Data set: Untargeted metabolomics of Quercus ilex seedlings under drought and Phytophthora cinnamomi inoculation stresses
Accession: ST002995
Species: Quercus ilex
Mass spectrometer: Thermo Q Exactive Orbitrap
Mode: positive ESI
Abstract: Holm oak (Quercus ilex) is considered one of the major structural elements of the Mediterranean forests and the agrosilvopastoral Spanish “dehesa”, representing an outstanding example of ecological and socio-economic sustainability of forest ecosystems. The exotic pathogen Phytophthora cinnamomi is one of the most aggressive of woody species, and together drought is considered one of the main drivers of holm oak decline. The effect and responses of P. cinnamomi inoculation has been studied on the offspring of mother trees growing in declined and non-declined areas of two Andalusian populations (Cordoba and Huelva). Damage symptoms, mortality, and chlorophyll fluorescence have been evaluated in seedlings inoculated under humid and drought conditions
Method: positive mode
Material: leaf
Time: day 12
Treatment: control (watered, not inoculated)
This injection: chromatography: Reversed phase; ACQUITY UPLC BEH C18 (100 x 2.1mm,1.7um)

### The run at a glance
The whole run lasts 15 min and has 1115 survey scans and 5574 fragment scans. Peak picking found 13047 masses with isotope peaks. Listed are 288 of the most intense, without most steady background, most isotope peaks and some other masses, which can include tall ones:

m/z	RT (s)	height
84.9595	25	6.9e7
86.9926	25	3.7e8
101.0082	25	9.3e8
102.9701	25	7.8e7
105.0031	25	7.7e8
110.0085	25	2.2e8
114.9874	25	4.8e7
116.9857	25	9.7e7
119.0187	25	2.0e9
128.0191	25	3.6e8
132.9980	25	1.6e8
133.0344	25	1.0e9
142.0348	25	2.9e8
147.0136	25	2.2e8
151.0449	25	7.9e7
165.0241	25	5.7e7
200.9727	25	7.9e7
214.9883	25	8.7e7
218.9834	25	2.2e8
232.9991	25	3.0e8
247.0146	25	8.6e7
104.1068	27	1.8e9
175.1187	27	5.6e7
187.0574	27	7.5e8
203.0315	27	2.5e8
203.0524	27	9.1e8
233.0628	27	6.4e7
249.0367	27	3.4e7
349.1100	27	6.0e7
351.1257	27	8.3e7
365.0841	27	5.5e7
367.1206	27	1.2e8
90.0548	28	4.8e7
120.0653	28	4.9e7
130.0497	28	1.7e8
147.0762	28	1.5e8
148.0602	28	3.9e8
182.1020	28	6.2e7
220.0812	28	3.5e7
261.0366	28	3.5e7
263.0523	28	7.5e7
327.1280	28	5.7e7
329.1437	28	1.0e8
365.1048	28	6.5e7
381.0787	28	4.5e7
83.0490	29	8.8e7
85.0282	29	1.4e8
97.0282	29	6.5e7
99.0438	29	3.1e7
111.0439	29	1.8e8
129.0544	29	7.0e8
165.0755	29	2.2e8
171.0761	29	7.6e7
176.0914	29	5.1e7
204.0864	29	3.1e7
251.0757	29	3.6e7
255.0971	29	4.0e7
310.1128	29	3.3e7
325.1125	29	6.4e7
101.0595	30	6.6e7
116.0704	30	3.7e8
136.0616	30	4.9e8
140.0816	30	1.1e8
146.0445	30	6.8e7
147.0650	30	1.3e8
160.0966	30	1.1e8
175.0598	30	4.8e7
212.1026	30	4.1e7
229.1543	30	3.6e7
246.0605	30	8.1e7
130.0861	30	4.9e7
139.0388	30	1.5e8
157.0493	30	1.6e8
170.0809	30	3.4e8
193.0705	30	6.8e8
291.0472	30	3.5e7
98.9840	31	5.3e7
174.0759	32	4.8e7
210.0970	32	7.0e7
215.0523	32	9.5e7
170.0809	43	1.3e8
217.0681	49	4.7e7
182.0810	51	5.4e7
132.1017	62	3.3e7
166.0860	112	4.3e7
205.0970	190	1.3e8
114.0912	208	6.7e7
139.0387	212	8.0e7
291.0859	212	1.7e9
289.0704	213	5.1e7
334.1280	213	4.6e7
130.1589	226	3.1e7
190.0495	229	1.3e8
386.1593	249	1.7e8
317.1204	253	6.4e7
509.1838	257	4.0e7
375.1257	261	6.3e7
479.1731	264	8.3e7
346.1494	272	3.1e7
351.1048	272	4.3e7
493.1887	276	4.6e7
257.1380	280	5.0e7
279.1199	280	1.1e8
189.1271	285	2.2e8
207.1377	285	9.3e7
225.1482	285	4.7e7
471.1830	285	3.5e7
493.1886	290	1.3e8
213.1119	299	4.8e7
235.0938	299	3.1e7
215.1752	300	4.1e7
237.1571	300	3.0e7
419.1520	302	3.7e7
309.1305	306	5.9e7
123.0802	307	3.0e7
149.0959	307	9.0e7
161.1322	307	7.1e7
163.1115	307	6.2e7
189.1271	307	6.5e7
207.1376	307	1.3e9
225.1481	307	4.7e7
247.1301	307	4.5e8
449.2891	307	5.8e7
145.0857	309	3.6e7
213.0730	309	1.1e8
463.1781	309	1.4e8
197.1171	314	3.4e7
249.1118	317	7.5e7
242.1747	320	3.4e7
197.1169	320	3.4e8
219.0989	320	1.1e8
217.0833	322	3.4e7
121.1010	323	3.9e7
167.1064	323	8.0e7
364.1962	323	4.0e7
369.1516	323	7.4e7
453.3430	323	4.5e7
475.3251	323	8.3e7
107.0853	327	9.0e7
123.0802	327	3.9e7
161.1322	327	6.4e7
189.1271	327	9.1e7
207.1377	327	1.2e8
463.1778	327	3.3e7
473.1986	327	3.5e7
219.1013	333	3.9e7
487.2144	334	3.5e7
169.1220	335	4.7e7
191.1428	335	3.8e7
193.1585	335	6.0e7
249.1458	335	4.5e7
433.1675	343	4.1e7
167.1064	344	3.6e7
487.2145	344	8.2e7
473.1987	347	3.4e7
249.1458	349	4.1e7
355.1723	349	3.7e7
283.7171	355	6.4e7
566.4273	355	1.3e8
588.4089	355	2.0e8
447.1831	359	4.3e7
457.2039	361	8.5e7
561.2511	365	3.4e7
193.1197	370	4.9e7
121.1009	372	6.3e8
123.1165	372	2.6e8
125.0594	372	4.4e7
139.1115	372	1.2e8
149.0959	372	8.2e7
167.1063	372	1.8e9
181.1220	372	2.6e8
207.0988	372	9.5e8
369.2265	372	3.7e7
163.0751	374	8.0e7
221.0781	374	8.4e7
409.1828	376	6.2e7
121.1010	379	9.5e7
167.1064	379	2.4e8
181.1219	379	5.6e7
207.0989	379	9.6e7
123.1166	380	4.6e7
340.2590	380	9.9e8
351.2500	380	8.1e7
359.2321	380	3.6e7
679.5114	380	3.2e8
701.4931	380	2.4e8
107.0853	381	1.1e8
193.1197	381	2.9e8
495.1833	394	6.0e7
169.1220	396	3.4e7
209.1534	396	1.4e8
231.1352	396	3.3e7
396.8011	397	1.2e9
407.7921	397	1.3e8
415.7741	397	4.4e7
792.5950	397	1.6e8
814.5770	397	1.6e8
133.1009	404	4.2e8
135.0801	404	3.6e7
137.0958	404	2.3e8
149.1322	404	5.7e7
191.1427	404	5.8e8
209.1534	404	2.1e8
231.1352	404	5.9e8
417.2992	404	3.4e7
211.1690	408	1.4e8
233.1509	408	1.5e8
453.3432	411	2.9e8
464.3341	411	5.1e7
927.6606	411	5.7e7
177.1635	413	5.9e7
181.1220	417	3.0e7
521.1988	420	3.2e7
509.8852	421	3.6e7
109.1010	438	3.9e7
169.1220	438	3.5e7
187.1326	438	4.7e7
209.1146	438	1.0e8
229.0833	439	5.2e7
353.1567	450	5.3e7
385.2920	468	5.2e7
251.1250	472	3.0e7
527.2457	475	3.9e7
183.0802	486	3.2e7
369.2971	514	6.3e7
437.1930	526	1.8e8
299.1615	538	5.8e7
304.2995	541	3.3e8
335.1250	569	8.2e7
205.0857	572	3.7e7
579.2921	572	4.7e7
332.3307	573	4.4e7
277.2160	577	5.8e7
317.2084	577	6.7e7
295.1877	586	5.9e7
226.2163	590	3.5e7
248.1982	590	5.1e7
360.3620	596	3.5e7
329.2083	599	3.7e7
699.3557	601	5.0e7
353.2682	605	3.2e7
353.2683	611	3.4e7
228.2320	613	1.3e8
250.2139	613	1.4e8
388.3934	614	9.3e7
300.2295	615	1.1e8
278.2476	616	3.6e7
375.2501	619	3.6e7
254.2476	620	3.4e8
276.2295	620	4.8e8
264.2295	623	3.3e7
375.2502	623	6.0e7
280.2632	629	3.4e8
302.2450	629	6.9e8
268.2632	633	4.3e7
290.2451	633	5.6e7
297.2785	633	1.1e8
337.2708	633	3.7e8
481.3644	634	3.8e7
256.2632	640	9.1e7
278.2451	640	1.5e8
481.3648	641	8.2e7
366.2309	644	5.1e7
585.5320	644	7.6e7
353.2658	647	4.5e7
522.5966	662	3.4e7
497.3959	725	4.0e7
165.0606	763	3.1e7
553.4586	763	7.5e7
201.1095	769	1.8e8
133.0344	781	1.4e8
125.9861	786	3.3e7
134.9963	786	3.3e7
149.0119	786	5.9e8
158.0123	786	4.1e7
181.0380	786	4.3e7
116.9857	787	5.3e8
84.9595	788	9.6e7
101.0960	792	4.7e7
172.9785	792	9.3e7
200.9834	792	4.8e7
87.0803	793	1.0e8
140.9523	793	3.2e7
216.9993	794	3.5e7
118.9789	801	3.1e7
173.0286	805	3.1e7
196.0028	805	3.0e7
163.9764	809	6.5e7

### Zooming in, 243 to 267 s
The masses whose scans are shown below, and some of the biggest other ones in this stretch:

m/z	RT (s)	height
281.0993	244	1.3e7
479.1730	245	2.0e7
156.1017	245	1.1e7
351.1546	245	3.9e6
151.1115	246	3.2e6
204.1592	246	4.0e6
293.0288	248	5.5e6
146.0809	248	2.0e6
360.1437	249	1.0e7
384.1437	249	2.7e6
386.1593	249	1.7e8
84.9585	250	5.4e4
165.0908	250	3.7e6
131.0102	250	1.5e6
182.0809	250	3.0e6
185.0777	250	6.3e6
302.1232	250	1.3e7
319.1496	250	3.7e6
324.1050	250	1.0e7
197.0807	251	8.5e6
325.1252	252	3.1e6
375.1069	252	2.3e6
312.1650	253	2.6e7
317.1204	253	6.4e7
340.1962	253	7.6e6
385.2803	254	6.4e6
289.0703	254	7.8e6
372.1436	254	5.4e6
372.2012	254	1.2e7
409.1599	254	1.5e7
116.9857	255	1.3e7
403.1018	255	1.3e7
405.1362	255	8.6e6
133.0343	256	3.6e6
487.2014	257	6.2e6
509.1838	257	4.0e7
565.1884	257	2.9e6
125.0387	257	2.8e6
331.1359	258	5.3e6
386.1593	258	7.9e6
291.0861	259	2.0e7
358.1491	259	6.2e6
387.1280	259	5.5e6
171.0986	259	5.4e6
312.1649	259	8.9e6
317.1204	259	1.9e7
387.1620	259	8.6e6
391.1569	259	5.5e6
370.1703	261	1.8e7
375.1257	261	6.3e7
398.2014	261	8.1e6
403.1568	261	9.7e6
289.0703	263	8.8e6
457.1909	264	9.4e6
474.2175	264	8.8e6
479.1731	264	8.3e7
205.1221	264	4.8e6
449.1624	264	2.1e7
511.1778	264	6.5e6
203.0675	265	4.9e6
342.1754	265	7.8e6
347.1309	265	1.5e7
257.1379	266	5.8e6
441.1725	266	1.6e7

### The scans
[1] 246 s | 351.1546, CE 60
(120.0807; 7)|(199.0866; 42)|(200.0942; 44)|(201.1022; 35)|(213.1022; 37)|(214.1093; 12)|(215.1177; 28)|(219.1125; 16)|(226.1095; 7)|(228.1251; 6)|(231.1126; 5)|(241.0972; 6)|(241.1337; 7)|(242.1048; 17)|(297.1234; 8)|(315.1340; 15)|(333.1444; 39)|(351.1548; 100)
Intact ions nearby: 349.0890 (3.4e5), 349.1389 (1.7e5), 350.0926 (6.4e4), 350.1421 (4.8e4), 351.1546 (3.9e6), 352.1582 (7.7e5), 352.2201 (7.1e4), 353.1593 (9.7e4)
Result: C17H23N2O6+; most likely C17H22N2O6 as [M+H]+. No structure assigned. Estimated probability 0.79.
Peak assignments:
- 120.0807 C8H10N+
- 199.0866 C12H11N2O+
- 200.0942 C12H12N2O+•
- 201.1022 C12H13N2O+
- 213.1022 C13H13N2O+
- 214.1093 C13H14N2O+•
- 215.1177 C13H15N2O+
- 219.1125 C12H15N2O2+
- 226.1095 C14H14N2O+•
- 228.1251 C14H16N2O+•
- 231.1126 C13H15N2O2+
- 241.0972 C14H13N2O2+
- 241.1337 C15H17N2O+
- 242.1048 C14H14N2O2+•
- 297.1234 C17H17N2O3+
- 315.1340 C17H19N2O4+
- 333.1444 C17H21N2O5+
- 351.1548 C17H23N2O6+ (precursor)

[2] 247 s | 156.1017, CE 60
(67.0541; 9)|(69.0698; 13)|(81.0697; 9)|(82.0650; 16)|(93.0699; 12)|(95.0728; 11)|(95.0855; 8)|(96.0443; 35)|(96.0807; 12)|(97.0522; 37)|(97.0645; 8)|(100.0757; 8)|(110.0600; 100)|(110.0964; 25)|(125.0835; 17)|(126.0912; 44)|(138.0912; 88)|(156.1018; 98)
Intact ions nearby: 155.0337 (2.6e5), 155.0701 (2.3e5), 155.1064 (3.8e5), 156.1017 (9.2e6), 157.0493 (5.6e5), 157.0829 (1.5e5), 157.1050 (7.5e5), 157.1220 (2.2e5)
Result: C8H14NO2+; most likely C8H13NO2 as [M+H]+. No structure assigned. Estimated probability 0.79.
Peak assignments:
- 67.0541 C5H7+
- 69.0698 C5H9+
- 81.0697 C6H9+
- 82.0650 C5H8N+
- 93.0699 C7H9+
- 95.0855 C7H11+
- 96.0443 C5H6NO+
- 96.0807 C6H10N+
- 97.0645 C6H9O+
- 100.0757 C5H10NO+
- 110.0600 C6H8NO+
- 110.0964 C7H12N+
- 126.0912 C7H12NO+
- 138.0912 C8H12NO+
- 156.1018 C8H14NO2+ (precursor)

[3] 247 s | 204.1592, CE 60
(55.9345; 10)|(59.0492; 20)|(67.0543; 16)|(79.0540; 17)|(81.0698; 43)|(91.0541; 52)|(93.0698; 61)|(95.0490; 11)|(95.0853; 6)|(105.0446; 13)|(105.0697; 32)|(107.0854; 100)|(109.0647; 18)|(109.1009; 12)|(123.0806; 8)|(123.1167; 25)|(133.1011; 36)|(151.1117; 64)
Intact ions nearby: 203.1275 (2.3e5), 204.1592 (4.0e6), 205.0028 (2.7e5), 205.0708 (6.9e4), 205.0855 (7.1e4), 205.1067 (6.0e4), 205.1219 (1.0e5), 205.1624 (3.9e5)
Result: C10H22NO3+; most likely C10H18O3 as [M+NH4]+. No structure assigned. Estimated probability 0.97.
Peak assignments:
- 59.0492 C3H7O+
- 67.0543 C5H7+
- 79.0540 C6H7+
- 81.0698 C6H9+
- 91.0541 C7H7+
- 93.0698 C7H9+
- 95.0490 C6H7O+
- 95.0853 C7H11+
- 105.0697 C8H9+
- 107.0854 C8H11+
- 109.0647 C7H9O+
- 109.1009 C8H13+
- 123.0806 C8H11O+
- 123.1167 C9H15+
- 133.1011 C10H13+
- 151.1117 C10H15O+

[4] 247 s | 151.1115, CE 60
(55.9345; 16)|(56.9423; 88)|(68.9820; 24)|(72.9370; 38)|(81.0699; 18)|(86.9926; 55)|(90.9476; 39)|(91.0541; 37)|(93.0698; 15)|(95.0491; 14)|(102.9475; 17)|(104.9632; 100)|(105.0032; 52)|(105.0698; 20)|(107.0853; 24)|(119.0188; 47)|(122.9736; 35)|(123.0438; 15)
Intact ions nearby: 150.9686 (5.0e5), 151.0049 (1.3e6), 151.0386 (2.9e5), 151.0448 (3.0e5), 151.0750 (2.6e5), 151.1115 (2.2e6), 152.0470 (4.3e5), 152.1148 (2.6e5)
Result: Composition C10H15O+; not identified further. Some main peaks are unassigned, so the spectrum may be mixed. The spectrum may be mixed.

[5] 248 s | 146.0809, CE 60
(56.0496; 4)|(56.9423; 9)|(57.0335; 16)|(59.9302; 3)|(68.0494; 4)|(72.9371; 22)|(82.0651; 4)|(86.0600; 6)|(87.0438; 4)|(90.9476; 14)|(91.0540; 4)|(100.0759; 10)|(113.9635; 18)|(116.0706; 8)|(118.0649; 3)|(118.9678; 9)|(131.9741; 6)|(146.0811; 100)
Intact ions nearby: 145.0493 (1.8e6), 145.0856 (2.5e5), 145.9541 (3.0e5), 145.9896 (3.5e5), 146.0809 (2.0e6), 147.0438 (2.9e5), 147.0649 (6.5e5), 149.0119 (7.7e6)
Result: Best ion formula, uncertain: C6H12NO3+.

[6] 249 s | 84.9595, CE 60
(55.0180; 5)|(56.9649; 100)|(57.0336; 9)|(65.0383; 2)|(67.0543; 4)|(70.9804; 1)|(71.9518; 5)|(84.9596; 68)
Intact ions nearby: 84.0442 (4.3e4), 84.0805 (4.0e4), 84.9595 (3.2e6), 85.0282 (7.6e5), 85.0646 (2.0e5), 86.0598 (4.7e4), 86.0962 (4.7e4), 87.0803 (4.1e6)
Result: Likely inorganic or metal-containing ion. Estimated probability 0.80.

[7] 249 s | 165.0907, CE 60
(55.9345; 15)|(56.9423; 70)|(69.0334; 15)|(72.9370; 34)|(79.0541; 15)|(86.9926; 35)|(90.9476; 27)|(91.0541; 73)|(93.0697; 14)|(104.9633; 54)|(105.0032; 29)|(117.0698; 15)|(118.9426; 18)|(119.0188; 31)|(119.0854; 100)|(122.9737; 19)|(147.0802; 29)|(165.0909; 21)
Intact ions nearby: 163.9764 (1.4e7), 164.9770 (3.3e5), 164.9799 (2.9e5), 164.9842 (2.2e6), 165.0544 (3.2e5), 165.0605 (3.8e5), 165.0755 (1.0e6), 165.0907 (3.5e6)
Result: Composition C10H13O2+; not identified further. Some main peaks are unassigned, so the spectrum may be mixed. The spectrum may be mixed.

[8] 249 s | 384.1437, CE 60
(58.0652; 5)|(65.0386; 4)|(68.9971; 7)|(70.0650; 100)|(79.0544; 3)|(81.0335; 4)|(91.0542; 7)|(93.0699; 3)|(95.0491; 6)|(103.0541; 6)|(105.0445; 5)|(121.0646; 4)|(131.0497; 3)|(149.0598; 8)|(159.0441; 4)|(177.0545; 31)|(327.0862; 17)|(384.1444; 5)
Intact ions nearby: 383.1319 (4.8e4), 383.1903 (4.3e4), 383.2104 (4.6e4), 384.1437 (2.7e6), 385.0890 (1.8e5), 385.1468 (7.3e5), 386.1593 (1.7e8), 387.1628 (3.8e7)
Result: Best ion formula, uncertain: C21H22NO6+. Estimated probability 0.62.
Peak assignments:
- 58.0652 C3H8N+
- 68.9971 C3HO2+
- 70.0650 C4H8N+
- 91.0542 C7H7+
- 95.0491 C6H7O+
- 103.0541 C8H7+
- 121.0646 C8H9O+
- 149.0598 C9H9O2+
- 159.0441 C10H7O2+
- 177.0545 C10H9O3+
- 327.0862 C18H15O6+
- 384.1444 C21H22NO6+ (precursor)

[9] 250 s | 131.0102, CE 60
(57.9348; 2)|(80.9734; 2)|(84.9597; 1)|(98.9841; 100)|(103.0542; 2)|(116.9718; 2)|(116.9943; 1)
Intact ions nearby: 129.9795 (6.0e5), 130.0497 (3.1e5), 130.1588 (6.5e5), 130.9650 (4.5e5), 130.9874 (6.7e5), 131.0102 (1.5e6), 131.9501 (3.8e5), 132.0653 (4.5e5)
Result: Likely inorganic or metal-containing ion. Estimated probability 0.80. The spectrum may be mixed.

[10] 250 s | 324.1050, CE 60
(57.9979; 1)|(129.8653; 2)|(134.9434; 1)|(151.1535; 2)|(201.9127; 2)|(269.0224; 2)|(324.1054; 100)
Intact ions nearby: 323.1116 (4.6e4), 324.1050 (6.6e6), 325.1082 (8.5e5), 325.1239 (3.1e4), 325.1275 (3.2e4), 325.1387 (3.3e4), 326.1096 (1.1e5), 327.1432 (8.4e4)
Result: Composition C13H19NNaO7+; not identified further. Another ion of the same compound would help confirm this.

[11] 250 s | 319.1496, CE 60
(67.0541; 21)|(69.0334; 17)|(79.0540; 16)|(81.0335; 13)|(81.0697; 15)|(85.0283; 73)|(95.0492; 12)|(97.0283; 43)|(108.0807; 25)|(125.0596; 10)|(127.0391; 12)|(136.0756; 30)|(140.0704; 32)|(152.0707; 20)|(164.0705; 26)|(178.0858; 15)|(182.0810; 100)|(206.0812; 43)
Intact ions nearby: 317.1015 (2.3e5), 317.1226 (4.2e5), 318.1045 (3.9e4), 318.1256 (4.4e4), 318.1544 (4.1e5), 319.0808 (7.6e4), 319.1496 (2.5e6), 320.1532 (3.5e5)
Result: Elutes with scan 10, and together they fit one molecule, C13H19NO7, as [M+Na]+ there and [M+NH4]+ here. That would make the ion C13H23N2O7+.
Peak assignments:
- 67.0541 C5H7+
- 69.0334 C4H5O+
- 79.0540 C6H7+
- 81.0335 C5H5O+
- 81.0697 C6H9+
- 85.0283 C4H5O2+
- 95.0492 C6H7O+
- 97.0283 C5H5O2+
- 108.0807 C7H10N+
- 125.0596 C7H9O2+
- 127.0391 C6H7O3+
- 136.0756 C8H10NO+
- 140.0704 C7H10NO2+
- 152.0707 C8H10NO2+
- 164.0705 C9H10NO2+
- 178.0858 C10H12NO2+
- 182.0810 C9H12NO3+
- 206.0812 C11H12NO3+
Chance of each structure for C13H19NO7 [M+NH4]+:
- 0.41 CCC1=C(C)C(=O)N(C2OC(CO)C(O)C(O)C2O)C1=O
- 0.59 other

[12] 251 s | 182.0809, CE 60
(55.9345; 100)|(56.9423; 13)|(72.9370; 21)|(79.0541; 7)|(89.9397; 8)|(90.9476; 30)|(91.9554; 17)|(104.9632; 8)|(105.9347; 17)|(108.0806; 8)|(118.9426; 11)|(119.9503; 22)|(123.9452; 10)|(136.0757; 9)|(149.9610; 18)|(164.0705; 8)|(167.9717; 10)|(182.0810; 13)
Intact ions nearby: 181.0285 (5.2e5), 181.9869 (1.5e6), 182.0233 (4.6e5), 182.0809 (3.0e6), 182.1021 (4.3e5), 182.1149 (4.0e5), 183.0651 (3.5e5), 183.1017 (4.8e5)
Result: Elutes with scan 11, whose fragments include this mass, so it may be a piece broken off in the ion source. Going by this scan only: Best ion formula, uncertain: C9H12NO3+. The call may need more than this one scan. Some main peaks are unassigned, so the spectrum may be mixed. The spectrum may be mixed.

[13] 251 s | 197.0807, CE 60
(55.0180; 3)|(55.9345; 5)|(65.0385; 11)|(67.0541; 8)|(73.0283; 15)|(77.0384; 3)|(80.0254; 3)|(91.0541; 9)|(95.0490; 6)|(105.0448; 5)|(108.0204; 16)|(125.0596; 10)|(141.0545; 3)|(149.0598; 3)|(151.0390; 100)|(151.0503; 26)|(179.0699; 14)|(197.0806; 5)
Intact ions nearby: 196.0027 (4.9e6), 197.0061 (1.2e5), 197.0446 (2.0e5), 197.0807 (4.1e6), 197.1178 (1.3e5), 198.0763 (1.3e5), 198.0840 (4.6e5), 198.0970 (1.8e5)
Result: Tentatively beta-Hydroxypropiovanillone, COc1cc(C(=O)CCO)ccc1O (C10H12O4, [M+H]+). Estimated probability 0.62.
Peak assignments:
- 65.0385 C5H5+
- 67.0541 C5H7+
- 73.0283 C3H5O2+
- 91.0541 C7H7+
- 95.0490 C6H7O+
- 108.0204 C6H4O2+•
- 125.0596 C7H9O2+
- 151.0390 C8H7O3+
- 179.0699 C10H11O3+
- 197.0806 C10H13O4+ (precursor)
Chance of each structure for C10H12O4 [M+H]+:
- 0.62 beta-Hydroxypropiovanillone, COc1cc(C(=O)CCO)ccc1O
- 0.04 Ethyl vanillate, CCOC(=O)c1ccc(O)c(OC)c1
- 0.34 other

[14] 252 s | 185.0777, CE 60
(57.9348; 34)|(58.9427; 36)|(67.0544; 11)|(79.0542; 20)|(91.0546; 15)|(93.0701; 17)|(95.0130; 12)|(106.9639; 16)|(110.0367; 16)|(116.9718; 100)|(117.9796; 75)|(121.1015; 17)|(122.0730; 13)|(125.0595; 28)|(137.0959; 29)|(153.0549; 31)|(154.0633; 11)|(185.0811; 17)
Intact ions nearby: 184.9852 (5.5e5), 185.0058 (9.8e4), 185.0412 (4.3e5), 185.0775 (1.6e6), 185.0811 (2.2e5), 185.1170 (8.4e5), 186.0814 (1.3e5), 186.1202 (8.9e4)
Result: No annotation. The spectrum may be mixed.

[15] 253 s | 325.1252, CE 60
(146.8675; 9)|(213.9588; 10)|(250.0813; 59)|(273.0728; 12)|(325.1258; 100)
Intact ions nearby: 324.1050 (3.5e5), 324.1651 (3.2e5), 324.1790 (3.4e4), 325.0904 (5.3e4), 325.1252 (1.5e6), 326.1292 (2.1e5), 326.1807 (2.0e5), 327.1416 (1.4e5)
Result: Best ion formula, uncertain: C14H22NaO7+. Estimated probability 0.74.
Peak assignments:
- 250.0813 C11H15NaO5+•
- 325.1258 C14H22NaO7+ (precursor)

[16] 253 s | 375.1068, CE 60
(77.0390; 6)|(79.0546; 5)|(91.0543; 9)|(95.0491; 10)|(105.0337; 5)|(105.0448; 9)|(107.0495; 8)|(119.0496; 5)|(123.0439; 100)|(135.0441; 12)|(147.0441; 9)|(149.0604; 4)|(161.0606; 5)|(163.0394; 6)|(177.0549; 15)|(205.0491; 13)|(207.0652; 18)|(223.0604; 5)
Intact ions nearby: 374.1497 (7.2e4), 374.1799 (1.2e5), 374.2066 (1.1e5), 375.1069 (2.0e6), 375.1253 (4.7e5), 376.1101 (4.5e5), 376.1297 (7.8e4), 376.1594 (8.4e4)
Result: C19H19O8+; most likely C19H18O8 as [M+H]+. No structure assigned. Estimated probability 0.83.
Peak assignments:
- 77.0390 C6H5+
- 79.0546 C6H7+
- 91.0543 C7H7+
- 95.0491 C6H7O+
- 105.0337 C7H5O+
- 107.0495 C7H7O+
- 119.0496 C8H7O+
- 123.0439 C7H7O2+
- 135.0441 C8H7O2+
- 147.0441 C9H7O2+
- 149.0604 C9H9O2+
- 163.0394 C9H7O3+
- 177.0549 C10H9O3+
- 205.0491 C11H9O4+
- 207.0652 C11H11O4+
- 223.0604 C11H11O5+

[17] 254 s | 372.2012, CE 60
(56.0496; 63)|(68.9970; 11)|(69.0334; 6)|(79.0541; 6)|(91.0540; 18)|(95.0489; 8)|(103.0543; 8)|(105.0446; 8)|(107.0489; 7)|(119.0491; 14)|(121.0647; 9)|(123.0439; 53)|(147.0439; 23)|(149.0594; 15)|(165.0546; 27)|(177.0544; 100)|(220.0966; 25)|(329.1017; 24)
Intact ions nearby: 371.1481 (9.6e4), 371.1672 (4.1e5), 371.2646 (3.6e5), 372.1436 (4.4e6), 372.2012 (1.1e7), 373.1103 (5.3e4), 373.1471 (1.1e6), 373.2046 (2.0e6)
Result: Best ion formula, uncertain: C18H30NO7+. Estimated probability 0.53.
Peak assignments:
- 56.0496 C3H6N+
- 68.9970 C3HO2+
- 69.0334 C4H5O+
- 79.0541 C6H7+
- 91.0540 C7H7+
- 95.0489 C6H7O+
- 103.0543 C8H7+
- 107.0489 C7H7O+
- 119.0491 C8H7O+
- 121.0647 C8H9O+
- 123.0439 C7H7O2+
- 147.0439 C9H7O2+
- 149.0594 C9H9O2+
- 165.0546 C9H9O3+
- 177.0544 C10H9O3+

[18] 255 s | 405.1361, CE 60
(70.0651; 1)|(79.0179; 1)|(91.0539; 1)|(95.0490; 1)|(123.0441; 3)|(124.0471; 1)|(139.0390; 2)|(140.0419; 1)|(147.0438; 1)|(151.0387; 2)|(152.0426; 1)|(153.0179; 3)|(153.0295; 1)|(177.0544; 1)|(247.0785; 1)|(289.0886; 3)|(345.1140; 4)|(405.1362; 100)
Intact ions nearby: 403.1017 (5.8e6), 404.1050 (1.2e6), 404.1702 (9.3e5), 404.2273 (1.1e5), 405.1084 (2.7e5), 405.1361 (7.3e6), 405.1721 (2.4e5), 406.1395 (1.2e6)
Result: Candidate ion formulas, none certain: C13H21N6O9+, score 0.43. Small ions: 153.0295 C6H5N2O3+, 139.0390 C7H7O3+, 123.0441 C7H7O2+, 95.0490 C6H7O+, 91.0539 C7H7+, 79.0179 C5H3O+, 70.0651 C4H8N+. Possible markers: 91.0539 (benzyl or tropylium), 70.0651 (proline immonium).

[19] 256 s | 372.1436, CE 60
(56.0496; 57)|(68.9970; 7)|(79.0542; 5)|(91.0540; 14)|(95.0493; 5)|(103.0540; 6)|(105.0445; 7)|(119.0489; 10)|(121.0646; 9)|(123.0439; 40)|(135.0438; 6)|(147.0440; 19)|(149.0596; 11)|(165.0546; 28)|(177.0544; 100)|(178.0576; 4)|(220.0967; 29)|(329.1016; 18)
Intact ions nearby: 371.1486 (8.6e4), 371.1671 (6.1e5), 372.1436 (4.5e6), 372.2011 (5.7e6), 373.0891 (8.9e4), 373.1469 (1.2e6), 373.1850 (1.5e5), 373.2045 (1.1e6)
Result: C20H22NO6+; most likely C20H21NO6 as [M+H]+. No structure assigned. Estimated probability 0.78. The spectrum may be mixed.
Peak assignments:
- 56.0496 C3H6N+
- 68.9970 C3HO2+
- 79.0542 C6H7+
- 91.0540 C7H7+
- 95.0493 C6H7O+
- 103.0540 C8H7+
- 119.0489 C8H7O+
- 121.0646 C8H9O+
- 123.0439 C7H7O2+
- 135.0438 C8H7O2+
- 147.0440 C9H7O2+
- 149.0596 C9H9O2+
- 165.0546 C9H9O3+
- 177.0544 C10H9O3+
- 220.0967 C12H14NO3+
- 329.1016 C18H17O6+

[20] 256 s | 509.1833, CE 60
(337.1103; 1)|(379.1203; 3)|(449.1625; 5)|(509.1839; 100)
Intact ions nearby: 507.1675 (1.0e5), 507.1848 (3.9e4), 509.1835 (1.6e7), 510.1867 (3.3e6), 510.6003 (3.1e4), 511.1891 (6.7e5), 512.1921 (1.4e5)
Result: Best ion formula, uncertain: C19H34NaO14+. Estimated probability 0.74.
Peak assignments:
- 337.1103 C11H22NaO10+
- 379.1203 C13H24NaO11+
- 449.1625 C17H30NaO12+
- 509.1839 C19H34NaO14+ (precursor)

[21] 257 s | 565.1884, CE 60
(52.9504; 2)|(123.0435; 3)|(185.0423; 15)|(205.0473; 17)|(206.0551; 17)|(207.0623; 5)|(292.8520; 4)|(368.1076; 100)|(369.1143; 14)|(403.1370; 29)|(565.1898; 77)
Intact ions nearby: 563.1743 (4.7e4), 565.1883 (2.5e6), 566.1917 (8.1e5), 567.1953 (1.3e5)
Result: C25H34NaO13+; most likely C25H34O13 as [M+Na]+. No structure assigned. Estimated probability 0.99.
Peak assignments:
- 185.0423 C6H10NaO5+
- 205.0473 C9H10NaO4+
- 206.0551 C9H11NaO4+•
- 207.0623 C9H12NaO4+
- 368.1076 C15H21NaO9+•
- 369.1143 C15H22NaO9+
- 403.1370 C19H24NaO8+
- 565.1898 C25H34NaO13+ (precursor)
Chance of each structure for C25H34O13 [M+Na]+:
- 0.13 COc1cc(C(O)C(CO)Oc2c(O)cc(CCCO)cc2OC2OC(CO)C(O)C(O)C2O)ccc1O
- 0.87 other

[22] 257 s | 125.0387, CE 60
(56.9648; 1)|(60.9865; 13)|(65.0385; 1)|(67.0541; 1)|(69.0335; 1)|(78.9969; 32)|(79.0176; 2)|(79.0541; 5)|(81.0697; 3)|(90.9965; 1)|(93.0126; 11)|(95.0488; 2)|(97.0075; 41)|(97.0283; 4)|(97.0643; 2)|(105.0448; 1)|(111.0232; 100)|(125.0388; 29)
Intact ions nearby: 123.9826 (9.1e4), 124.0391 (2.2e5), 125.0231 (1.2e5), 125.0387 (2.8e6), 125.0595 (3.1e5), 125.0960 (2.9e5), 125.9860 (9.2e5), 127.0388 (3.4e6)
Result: Reads as aluminium adduct ion (AlC2H10O4+). Estimated probability 0.86.

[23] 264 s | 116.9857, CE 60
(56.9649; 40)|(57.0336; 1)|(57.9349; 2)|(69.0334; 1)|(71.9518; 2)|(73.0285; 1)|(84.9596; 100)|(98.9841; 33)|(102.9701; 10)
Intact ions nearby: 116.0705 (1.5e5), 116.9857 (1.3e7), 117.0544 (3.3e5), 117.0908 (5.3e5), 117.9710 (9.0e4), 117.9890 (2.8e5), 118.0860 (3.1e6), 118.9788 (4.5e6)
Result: Likely inorganic or metal-containing ion. Estimated probability 0.80.

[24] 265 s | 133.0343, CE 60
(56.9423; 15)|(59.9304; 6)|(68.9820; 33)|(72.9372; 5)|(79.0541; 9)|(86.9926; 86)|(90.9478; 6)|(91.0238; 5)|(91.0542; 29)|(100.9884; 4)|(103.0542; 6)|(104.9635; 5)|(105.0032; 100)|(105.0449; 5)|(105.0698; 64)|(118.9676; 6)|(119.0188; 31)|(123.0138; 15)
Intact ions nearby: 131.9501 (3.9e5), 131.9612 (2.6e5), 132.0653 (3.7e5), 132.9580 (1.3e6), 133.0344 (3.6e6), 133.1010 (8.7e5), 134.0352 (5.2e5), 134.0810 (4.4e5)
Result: Reads as magnesium adduct ion (MgC3H9O4+). Estimated probability 0.97.

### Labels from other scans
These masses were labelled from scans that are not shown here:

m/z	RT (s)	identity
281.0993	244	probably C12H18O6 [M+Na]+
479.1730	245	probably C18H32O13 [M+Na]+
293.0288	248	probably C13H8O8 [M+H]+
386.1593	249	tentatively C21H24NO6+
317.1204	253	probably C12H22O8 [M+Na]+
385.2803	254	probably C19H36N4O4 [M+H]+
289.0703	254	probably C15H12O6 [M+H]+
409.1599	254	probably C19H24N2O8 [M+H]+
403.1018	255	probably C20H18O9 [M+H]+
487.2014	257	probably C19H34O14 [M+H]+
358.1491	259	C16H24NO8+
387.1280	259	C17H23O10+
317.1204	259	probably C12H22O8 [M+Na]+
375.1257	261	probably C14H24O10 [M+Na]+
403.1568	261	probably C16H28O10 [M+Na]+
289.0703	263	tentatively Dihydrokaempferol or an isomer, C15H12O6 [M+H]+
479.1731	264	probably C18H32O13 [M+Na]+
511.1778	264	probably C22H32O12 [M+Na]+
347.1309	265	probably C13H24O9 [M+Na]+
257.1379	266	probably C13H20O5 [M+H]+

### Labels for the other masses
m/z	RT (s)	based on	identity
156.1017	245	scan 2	probably C8H13NO2 [M+H]+
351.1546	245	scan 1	probably C17H22N2O6 [M+H]+
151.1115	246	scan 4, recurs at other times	probably C10H15O+ (the spectrum may be mixed) (perhaps background, or a peak's tail)
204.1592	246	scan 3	probably C10H18O3 [M+NH4]+
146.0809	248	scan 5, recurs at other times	tentatively C6H12NO3+ (perhaps background, or a peak's tail)
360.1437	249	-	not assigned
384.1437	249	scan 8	tentatively C21H22NO6+
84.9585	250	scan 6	probably an inorganic or metal-containing ion
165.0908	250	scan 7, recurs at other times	probably C10H13O2+ (the spectrum may be mixed) (perhaps background, or a peak's tail)
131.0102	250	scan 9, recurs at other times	probably an inorganic or metal-containing ion (perhaps background, or a peak's tail)
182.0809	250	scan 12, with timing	C9H12NO3+, probably an in-source fragment of the molecule that gives 319.1496 (C13H19NO7)
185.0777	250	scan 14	not assigned
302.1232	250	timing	probably [M+H]+ of the molecule that gives 319.1496 (C13H19NO7)
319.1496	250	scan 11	probably C13H19NO7 [M+NH4]+
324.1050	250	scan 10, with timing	probably [M+Na]+ of the molecule that gives 319.1496 (C13H19NO7)
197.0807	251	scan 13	tentatively beta-Hydroxypropiovanillone, C10H12O4 [M+H]+
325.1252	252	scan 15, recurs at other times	tentatively C14H22NaO7+ (perhaps background, or a peak's tail)
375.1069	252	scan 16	probably C19H18O8 [M+H]+
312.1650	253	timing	probably [M+NH4]+ of the molecule that gives 317.1204 (C12H22O8)
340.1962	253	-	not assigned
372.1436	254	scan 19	probably C20H21NO6 [M+H]+ (the spectrum may be mixed)
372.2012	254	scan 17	tentatively C18H30NO7+
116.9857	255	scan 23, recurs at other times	probably an inorganic or metal-containing ion (perhaps background, or a peak's tail)
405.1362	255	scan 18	not assigned
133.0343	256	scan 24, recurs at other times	probably a magnesium adduct ion (perhaps background, or a peak's tail)
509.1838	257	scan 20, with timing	probably [M+Na]+ of the molecule that gives 487.2014 (C19H34O14)
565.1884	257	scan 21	probably C25H34O13 [M+Na]+
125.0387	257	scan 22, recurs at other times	probably an aluminium adduct ion (perhaps background, or a peak's tail)
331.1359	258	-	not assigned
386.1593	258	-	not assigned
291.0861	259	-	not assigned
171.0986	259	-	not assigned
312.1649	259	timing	probably [M+NH4]+ of the molecule that gives 317.1204 (C12H22O8)
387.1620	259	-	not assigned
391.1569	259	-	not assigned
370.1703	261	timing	probably [M+NH4]+ of the molecule that gives 375.1257 (C14H24O10)
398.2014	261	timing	probably [M+NH4]+ of the molecule that gives 403.1568 (C16H28O10)
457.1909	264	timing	probably [M+H]+ of the molecule that gives 479.1731 (C18H32O13)
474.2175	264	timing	probably [M+NH4]+ of the molecule that gives 479.1731 (C18H32O13)
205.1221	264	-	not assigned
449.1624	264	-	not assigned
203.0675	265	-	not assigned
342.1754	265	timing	probably [M+NH4]+ of the molecule that gives 347.1309 (C13H24O9)
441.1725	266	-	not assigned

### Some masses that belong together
- At 250 s, 4 masses probably come from one molecule, C13H19NO7: 319.1496 [M+NH4]+, 302.1232 [M+H]+, 324.1050 [M+Na]+ and 182.0809 fragment.
- At 253 s, 2 masses probably come from one molecule, C12H22O8: 317.1204 [M+Na]+ and 312.1650 [M+NH4]+.
- At 257 s, 2 masses probably come from one molecule, C19H34O14: 487.2014 [M+H]+ and 509.1838 [M+Na]+.
- At 259 s, 2 masses probably come from one molecule, C12H22O8: 317.1204 [M+Na]+ and 312.1649 [M+NH4]+.
- At 261 s, 2 masses probably come from one molecule, C14H24O10: 375.1257 [M+Na]+ and 370.1703 [M+NH4]+.
- At 261 s, 2 masses probably come from one molecule, C16H28O10: 403.1568 [M+Na]+ and 398.2014 [M+NH4]+.
- At 264 s, 3 masses probably come from one molecule, C18H32O13: 479.1731 [M+Na]+, 457.1909 [M+H]+ and 474.2175 [M+NH4]+.
- At 265 s, 2 masses probably come from one molecule, C13H24O9: 347.1309 [M+Na]+ and 342.1754 [M+NH4]+.